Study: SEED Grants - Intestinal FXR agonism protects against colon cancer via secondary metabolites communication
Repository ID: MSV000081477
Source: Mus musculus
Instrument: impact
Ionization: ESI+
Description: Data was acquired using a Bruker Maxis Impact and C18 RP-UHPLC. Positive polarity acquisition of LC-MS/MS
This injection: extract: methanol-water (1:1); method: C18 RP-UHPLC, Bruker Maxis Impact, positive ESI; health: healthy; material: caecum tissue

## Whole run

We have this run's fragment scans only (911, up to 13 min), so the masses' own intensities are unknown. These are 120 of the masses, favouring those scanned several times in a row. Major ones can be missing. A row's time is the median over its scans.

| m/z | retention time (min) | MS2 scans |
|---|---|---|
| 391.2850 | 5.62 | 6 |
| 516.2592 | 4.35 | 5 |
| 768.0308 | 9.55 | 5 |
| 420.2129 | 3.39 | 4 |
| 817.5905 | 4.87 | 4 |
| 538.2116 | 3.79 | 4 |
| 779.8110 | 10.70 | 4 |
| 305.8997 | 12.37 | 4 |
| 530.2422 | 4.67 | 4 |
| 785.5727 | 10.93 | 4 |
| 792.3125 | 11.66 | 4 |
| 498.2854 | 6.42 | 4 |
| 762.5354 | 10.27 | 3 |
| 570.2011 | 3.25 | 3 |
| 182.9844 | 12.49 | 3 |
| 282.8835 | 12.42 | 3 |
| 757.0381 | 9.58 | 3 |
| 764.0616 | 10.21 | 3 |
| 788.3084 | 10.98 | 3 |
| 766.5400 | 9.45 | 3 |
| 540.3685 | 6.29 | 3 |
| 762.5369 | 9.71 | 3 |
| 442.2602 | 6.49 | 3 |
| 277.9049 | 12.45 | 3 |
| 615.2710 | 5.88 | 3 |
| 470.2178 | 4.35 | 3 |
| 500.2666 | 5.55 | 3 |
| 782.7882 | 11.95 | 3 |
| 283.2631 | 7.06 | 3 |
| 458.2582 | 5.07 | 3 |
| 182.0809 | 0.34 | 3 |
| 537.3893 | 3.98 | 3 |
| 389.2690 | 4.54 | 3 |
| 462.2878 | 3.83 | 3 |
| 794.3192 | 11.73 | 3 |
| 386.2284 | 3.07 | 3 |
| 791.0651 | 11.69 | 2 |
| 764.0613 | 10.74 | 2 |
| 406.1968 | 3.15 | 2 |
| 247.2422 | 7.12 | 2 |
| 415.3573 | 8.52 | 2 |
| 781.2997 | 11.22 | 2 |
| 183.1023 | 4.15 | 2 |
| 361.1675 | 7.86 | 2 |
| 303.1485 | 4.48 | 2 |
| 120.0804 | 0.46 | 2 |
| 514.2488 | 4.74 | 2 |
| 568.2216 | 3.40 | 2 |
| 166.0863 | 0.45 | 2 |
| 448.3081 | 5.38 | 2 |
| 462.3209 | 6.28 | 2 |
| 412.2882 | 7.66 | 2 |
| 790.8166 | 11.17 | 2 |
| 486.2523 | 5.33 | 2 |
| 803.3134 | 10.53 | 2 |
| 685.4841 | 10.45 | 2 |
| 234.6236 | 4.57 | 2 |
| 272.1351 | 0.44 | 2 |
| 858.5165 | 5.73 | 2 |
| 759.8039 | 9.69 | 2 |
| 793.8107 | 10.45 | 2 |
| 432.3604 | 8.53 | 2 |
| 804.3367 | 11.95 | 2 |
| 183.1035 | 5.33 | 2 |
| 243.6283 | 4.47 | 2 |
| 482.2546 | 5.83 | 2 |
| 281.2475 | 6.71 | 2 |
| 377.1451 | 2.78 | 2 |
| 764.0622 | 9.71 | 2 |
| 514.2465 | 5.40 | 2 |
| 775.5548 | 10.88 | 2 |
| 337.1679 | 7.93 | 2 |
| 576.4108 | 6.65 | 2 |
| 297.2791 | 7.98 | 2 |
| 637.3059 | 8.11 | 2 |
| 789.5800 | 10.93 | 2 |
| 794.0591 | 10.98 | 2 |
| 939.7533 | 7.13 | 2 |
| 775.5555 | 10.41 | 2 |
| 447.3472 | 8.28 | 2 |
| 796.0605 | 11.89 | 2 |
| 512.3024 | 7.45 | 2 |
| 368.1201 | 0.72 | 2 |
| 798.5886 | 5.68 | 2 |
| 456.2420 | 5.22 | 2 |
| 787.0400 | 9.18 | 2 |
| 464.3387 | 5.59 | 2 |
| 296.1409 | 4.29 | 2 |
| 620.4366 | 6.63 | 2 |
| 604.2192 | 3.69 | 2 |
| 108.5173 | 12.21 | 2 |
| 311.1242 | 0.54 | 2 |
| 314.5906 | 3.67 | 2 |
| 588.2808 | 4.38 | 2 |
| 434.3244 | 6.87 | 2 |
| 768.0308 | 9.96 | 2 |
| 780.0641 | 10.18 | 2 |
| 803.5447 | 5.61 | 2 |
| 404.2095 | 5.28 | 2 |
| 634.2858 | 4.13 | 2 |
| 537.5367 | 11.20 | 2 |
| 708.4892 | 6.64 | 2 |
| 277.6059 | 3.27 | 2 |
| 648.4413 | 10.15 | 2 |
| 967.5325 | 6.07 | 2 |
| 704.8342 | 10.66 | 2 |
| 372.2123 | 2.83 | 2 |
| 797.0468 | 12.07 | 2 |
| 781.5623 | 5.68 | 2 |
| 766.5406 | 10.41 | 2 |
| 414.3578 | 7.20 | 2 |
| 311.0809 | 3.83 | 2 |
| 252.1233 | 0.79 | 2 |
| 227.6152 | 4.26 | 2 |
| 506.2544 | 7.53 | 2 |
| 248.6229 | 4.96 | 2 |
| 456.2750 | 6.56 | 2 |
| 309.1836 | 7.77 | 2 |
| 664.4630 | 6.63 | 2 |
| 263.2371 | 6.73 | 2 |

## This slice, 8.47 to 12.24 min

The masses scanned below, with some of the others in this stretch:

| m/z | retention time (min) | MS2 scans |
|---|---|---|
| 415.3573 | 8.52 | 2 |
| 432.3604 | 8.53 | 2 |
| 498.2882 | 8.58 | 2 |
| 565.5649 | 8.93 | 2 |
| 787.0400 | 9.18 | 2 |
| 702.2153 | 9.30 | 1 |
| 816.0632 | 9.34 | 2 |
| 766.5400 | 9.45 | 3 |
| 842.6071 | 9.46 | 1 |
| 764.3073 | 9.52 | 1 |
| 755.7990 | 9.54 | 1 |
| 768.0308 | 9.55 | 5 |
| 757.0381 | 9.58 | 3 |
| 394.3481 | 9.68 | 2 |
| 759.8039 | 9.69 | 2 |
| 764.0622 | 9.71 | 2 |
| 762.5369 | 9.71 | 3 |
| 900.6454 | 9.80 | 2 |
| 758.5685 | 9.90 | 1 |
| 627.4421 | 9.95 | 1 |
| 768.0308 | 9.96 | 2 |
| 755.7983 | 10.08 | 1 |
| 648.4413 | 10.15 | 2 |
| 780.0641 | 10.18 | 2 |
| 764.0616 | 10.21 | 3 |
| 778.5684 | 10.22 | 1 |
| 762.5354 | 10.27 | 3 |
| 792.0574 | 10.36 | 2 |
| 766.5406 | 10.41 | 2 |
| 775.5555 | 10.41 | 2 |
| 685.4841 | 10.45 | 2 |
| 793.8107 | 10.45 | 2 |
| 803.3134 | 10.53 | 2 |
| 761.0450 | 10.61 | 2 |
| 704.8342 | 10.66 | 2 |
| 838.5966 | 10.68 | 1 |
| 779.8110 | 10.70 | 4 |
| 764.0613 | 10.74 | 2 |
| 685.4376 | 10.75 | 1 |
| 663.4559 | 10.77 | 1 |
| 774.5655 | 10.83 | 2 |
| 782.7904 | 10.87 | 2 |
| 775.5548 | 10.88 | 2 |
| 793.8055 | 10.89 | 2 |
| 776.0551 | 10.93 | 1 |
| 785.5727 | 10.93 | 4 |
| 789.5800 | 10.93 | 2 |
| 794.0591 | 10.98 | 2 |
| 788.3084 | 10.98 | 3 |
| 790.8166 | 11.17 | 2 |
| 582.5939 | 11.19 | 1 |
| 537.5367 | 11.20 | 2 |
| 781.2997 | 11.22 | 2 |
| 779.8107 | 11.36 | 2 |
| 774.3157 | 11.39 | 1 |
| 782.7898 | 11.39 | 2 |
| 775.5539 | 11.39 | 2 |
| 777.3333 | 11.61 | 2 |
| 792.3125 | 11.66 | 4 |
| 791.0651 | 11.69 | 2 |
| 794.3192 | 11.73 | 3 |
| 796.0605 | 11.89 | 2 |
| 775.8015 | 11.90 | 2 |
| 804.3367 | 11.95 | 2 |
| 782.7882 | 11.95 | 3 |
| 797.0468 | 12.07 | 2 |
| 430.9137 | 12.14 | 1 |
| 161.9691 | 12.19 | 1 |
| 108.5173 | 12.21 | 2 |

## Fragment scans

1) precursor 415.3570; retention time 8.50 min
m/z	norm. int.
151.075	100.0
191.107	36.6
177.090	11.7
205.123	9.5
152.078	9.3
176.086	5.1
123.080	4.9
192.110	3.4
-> Likely formula C28H46O2 ([M+H]+, ion C28H47O2+). Class: Prenol lipids.
Peaks: 123.080 C8H11O+ | 151.075 C9H11O2+ | 177.090 C11H13O2+ | 191.107 C12H15O2+ | 205.123 C13H17O2+
Structure candidates for C28H46O2 [M+H]+, most likely first: CC(C)=CCCC(C)CCCC(C)CCCC1(C)CCc2cc(O)c(C)c(C)c2O1: 28% | CC(C)=CCCC(C)CCCC(C)CCCC1(C)CCc2c(C)c(O)cc(C)c2O1: 13% | none of these: 59%

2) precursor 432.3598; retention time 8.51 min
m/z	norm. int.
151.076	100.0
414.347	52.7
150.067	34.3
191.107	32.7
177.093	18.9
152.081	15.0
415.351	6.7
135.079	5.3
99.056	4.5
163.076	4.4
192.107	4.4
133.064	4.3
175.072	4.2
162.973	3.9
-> Losses from the precursor: H2O to 414.347. Formula candidates: C26H46N3O2+, score 0.34; C24H51NO3P+, score 0.15.

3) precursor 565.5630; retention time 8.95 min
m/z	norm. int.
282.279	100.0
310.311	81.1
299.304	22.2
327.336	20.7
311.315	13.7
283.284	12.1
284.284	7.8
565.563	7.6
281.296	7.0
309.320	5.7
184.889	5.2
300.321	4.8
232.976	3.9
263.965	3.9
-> Likely N-[2-(hexadecanoylamino)ethyl]octadecanamide, CCCCCCCCCCCCCCCCCC(=O)NCCNC(=O)CCCCCCCCCCCCCCC or a close isomer (C36H72N2O2, [M+H]+).
Peaks: 281.296 C18H37N2+ | 282.279 C18H36NO+ | 299.304 C18H39N2O+ | 310.311 C20H40NO+ | 327.336 C20H43N2O+ | 565.563 C36H73N2O2+ precursor

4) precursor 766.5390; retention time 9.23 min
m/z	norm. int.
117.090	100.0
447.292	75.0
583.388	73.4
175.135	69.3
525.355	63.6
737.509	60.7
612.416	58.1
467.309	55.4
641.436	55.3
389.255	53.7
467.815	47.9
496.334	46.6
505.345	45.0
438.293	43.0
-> Likely formula C43H76NO8P ([M+H]+, ion C43H77NO8P+). A better scan would help confirm this.
Peaks: 117.090 C6H13O2+ | 467.309 C23H48O7P+ | 505.345 C30H50O4P+ | 525.355 C26H54O8P+ | 737.509 C42H74O8P+ loss of CH3N

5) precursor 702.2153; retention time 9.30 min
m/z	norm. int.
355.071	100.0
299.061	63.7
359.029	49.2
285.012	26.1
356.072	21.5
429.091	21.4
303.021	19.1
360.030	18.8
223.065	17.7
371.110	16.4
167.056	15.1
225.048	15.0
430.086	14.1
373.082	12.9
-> Likely siloxane background ion.

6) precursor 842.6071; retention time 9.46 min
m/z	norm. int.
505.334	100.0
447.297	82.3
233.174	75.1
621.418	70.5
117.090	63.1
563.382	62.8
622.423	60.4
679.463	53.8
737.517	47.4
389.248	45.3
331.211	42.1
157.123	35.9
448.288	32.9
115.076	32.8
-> Fragments with one fitting formula: 157.123 C9H17O2+, 115.076 C6H11O2+.

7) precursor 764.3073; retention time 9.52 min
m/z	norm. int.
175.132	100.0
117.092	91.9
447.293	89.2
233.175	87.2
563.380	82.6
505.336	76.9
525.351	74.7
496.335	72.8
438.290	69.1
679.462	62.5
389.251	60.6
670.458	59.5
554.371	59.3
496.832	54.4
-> No confident match or formula.

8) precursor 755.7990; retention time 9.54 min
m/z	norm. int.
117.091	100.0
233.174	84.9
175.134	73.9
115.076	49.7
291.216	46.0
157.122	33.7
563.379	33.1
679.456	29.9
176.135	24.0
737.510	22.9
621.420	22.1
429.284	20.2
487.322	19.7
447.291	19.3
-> Fragments with one fitting formula: 115.076 C6H11O2+.

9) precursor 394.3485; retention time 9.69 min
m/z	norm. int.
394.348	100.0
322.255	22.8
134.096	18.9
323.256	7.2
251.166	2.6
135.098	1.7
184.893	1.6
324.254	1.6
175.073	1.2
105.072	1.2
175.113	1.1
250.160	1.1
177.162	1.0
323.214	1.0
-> Likely DODPA, CC(C)(C)CC(C)(C)c1ccc(Nc2ccc(C(C)(C)CC(C)(C)C)cc2)cc1 or a close isomer (C28H43N, [M+H]+). Class: Benzene and substituted derivatives. A better scan would help confirm this.
Peaks: 134.096 C9H12N+ | 177.162 C13H21+ | 322.255 C23H32N+ loss of C5H12 | 394.348 C28H44N+ precursor
Structure candidates for C28H43N [M+H]+, most likely first: DODPA, CC(C)(C)CC(C)(C)c1ccc(Nc2ccc(C(C)(C)CC(C)(C)C)cc2)cc1: 43% | CCCCCC(C)(C)c1ccc(Nc2ccc(C(C)(C)CCCCC)cc2)cc1: 9% | CCCC(C)C(C)(C)c1ccc(Nc2ccc(C(C)(C)C(C)CCC)cc2)cc1: 3% | none of these: 45%

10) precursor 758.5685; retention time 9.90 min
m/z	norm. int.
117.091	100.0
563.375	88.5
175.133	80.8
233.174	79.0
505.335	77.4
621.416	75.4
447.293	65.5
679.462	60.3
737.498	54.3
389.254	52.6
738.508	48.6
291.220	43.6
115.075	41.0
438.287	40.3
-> Tentative composition C42H81NO8P+.

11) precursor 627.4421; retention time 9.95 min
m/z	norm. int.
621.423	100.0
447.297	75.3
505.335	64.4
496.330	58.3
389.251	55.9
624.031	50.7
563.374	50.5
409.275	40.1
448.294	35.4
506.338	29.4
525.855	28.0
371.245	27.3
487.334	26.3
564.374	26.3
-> Unassigned.

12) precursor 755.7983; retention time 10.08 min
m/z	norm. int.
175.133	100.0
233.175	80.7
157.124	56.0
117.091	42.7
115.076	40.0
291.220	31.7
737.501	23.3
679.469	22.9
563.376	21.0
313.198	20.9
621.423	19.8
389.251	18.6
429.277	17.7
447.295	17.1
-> Fragments with one fitting formula: 115.076 C6H11O2+.

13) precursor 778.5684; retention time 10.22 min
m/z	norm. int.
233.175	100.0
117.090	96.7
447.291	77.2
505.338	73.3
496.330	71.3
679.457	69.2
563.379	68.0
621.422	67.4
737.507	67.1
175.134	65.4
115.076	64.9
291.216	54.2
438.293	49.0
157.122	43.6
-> Tentative composition C45H81NO7P+. A better scan would help confirm this.
Peaks: 115.076 C6H11O2+ | 117.090 C6H13O2+ | 157.122 C9H17O2+ | 233.175 C12H25O4+ | 621.422 C36H62O6P+ loss of C9H19NO

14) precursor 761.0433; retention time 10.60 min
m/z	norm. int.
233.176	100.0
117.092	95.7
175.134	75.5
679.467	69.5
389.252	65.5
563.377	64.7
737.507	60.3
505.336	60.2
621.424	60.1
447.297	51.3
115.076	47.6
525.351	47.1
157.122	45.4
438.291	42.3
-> Fragments with one fitting formula: 117.092 C6H13O2+.

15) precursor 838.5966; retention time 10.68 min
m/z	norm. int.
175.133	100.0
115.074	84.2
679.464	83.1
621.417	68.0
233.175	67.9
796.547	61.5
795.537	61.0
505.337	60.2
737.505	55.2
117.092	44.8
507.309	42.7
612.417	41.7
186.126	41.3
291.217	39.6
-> Losses from the precursor: C3H6 to 796.547. Fragments with one fitting formula: 117.092 C6H13O2+.

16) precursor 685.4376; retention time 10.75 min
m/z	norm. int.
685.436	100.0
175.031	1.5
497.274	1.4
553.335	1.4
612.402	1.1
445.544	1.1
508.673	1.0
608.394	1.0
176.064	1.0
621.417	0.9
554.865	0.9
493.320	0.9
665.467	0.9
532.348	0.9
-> Tentative composition C42H63NaO4P+. A better scan would help confirm this.

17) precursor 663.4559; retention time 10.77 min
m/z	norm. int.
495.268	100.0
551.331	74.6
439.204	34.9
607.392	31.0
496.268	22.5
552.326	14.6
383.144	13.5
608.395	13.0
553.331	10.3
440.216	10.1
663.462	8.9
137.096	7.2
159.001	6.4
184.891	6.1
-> Putatively Tris(2,4-di-tert-butylphenyl)phosphate (C42H63O4P, [M+H]+): CC(C)(C)c1ccc(OP(=O)(Oc2ccc(C(C)(C)C)cc2C(C)(C)C)Oc2ccc(C(C)(C)C)cc2C(C)(C)C)c(C(C)(C)C)c1. Compound class: Organic phosphoric acids and derivatives.
Peaks: 439.204 C26H32O4P+ | 495.268 C30H40O4P+ loss of C12H24 | 551.331 C34H48O4P+ loss of C8H16 | 607.392 C38H56O4P+ loss of C4H8

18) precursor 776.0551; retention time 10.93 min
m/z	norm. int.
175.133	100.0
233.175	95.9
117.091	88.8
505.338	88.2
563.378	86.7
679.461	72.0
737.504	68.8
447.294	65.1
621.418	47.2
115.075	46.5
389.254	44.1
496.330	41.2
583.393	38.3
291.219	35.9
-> Not annotated.

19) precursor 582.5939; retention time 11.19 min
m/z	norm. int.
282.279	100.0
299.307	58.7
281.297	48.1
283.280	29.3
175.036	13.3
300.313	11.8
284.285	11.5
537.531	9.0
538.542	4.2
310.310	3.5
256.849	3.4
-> Likely N-[2-(hexadecanoylamino)ethyl]octadecanamide, CCCCCCCCCCCCCCCCCC(=O)NCCNC(=O)CCCCCCCCCCCCCCC or a close isomer (C36H72N2O2, [M+NH4]+).
Peaks: 281.297 C18H37N2+ | 282.279 C18H36NO+ | 299.307 C18H39N2O+ | 537.531 C34H69N2O2+ loss of C2H7N

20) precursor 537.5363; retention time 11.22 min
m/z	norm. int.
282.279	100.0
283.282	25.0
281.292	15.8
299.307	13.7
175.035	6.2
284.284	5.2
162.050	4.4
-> [M+H]+ of C34H68N2O2; a weak lead is N-[2-(hexadecanoylamino)ethyl]hexadecanamide, CCCCCCCCCCCCCCCC(=O)NCCNC(=O)CCCCCCCCCCCCCCC or something close to it. A better scan would help confirm this.
Peaks: 282.279 C18H36NO+ | 299.307 C18H39N2O+

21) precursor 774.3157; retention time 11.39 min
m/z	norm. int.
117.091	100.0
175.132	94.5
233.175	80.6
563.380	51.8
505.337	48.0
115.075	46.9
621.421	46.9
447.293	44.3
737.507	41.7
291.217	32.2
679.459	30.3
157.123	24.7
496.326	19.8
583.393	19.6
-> Fragments with one fitting formula: 157.123 C9H17O2+.

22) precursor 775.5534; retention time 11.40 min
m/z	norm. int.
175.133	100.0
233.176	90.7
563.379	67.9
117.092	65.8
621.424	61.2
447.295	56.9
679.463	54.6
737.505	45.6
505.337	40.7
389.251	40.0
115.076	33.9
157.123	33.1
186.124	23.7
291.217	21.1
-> Fragments with one fitting formula: 117.092 C6H13O2+.

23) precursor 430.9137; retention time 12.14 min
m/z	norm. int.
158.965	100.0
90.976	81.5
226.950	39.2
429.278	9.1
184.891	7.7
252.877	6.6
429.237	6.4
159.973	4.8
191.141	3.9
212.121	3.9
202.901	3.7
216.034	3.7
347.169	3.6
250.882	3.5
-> Likely salt cluster ion.

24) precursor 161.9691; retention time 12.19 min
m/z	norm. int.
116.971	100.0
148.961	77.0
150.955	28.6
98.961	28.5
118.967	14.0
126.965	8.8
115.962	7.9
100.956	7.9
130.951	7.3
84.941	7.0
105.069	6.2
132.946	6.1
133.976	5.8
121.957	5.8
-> Likely inorganic or metal-containing ion.

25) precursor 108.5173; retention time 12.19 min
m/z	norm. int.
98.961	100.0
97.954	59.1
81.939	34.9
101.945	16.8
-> Likely inorganic or metal-containing ion.

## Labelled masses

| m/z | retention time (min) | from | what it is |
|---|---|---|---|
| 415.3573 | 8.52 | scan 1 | probably C28H46O2 [M+H]+ |
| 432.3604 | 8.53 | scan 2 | unknown |
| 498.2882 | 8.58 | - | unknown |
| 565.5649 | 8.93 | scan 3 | likely N-[2-(hexadecanoylamino)ethyl]octadecanamide or an isomer, C36H72N2O2 [M+H]+, usually a lab contaminant |
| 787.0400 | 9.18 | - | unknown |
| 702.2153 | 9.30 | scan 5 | probably a siloxane background ion |
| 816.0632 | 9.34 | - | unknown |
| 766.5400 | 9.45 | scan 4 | probably C43H76NO8P [M+H]+ |
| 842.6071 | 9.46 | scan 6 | unknown |
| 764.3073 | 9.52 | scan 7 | unknown |
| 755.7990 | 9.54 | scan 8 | unknown |
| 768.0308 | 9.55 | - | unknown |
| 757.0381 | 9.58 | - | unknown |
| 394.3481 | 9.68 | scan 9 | likely DODPA or an isomer, C28H43N [M+H]+, usually a lab contaminant |
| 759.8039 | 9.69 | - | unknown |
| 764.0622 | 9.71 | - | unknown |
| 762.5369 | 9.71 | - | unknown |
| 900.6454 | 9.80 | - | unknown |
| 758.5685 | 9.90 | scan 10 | tentatively C42H81NO8P+ |
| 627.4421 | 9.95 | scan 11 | unknown |
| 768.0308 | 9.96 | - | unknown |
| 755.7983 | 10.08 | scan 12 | unknown |
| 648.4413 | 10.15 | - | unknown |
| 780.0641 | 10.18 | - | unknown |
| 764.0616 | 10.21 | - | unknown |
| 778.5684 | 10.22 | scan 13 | tentatively C45H81NO7P+ |
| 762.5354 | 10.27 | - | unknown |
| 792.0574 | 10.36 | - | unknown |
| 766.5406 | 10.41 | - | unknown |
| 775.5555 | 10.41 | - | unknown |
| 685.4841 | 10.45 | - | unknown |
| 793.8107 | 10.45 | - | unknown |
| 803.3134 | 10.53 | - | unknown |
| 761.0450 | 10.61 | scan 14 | unknown |
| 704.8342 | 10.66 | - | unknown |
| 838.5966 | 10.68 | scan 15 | unknown |
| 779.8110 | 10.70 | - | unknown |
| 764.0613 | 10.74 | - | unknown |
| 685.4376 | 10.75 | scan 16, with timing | probably [M+Na]+ of the molecule that gives 663.4559 (putatively Tris(2,4-di-tert-butylphenyl)phosphate), usually a lab contaminant |
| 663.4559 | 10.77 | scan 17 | putatively Tris(2,4-di-tert-butylphenyl)phosphate, C42H63O4P [M+H]+, usually a lab contaminant |
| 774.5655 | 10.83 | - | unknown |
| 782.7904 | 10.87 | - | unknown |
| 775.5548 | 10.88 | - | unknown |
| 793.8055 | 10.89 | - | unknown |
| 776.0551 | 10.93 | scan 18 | unknown |
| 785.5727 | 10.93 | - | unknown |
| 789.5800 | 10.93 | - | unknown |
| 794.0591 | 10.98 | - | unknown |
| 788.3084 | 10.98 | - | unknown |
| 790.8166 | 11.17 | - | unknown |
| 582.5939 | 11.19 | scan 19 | likely N-[2-(hexadecanoylamino)ethyl]octadecanamide or an isomer, C36H72N2O2 [M+NH4]+, usually a lab contaminant |
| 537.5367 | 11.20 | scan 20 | tentatively N-[2-(hexadecanoylamino)ethyl]hexadecanamide or an isomer, C34H68N2O2 [M+H]+, usually a lab contaminant |
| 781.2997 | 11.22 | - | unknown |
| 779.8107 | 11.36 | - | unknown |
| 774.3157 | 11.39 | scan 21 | unknown |
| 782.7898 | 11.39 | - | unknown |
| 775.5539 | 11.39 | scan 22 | unknown |
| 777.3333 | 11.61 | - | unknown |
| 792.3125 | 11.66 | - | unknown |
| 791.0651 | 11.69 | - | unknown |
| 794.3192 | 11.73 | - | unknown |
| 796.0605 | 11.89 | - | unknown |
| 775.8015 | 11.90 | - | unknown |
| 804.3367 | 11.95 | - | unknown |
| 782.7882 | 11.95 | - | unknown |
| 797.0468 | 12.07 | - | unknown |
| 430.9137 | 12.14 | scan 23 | probably a salt cluster ion |
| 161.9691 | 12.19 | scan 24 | probably an inorganic or metal-containing ion |
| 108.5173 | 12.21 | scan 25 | probably an inorganic or metal-containing ion |

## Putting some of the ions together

- At 10.77 min, 2 masses probably come from one molecule, putatively Tris(2,4-di-tert-butylphenyl)phosphate (C42H63O4P), usually a lab contaminant: 663.4559 [M+H]+ and 685.4376 [M+Na]+.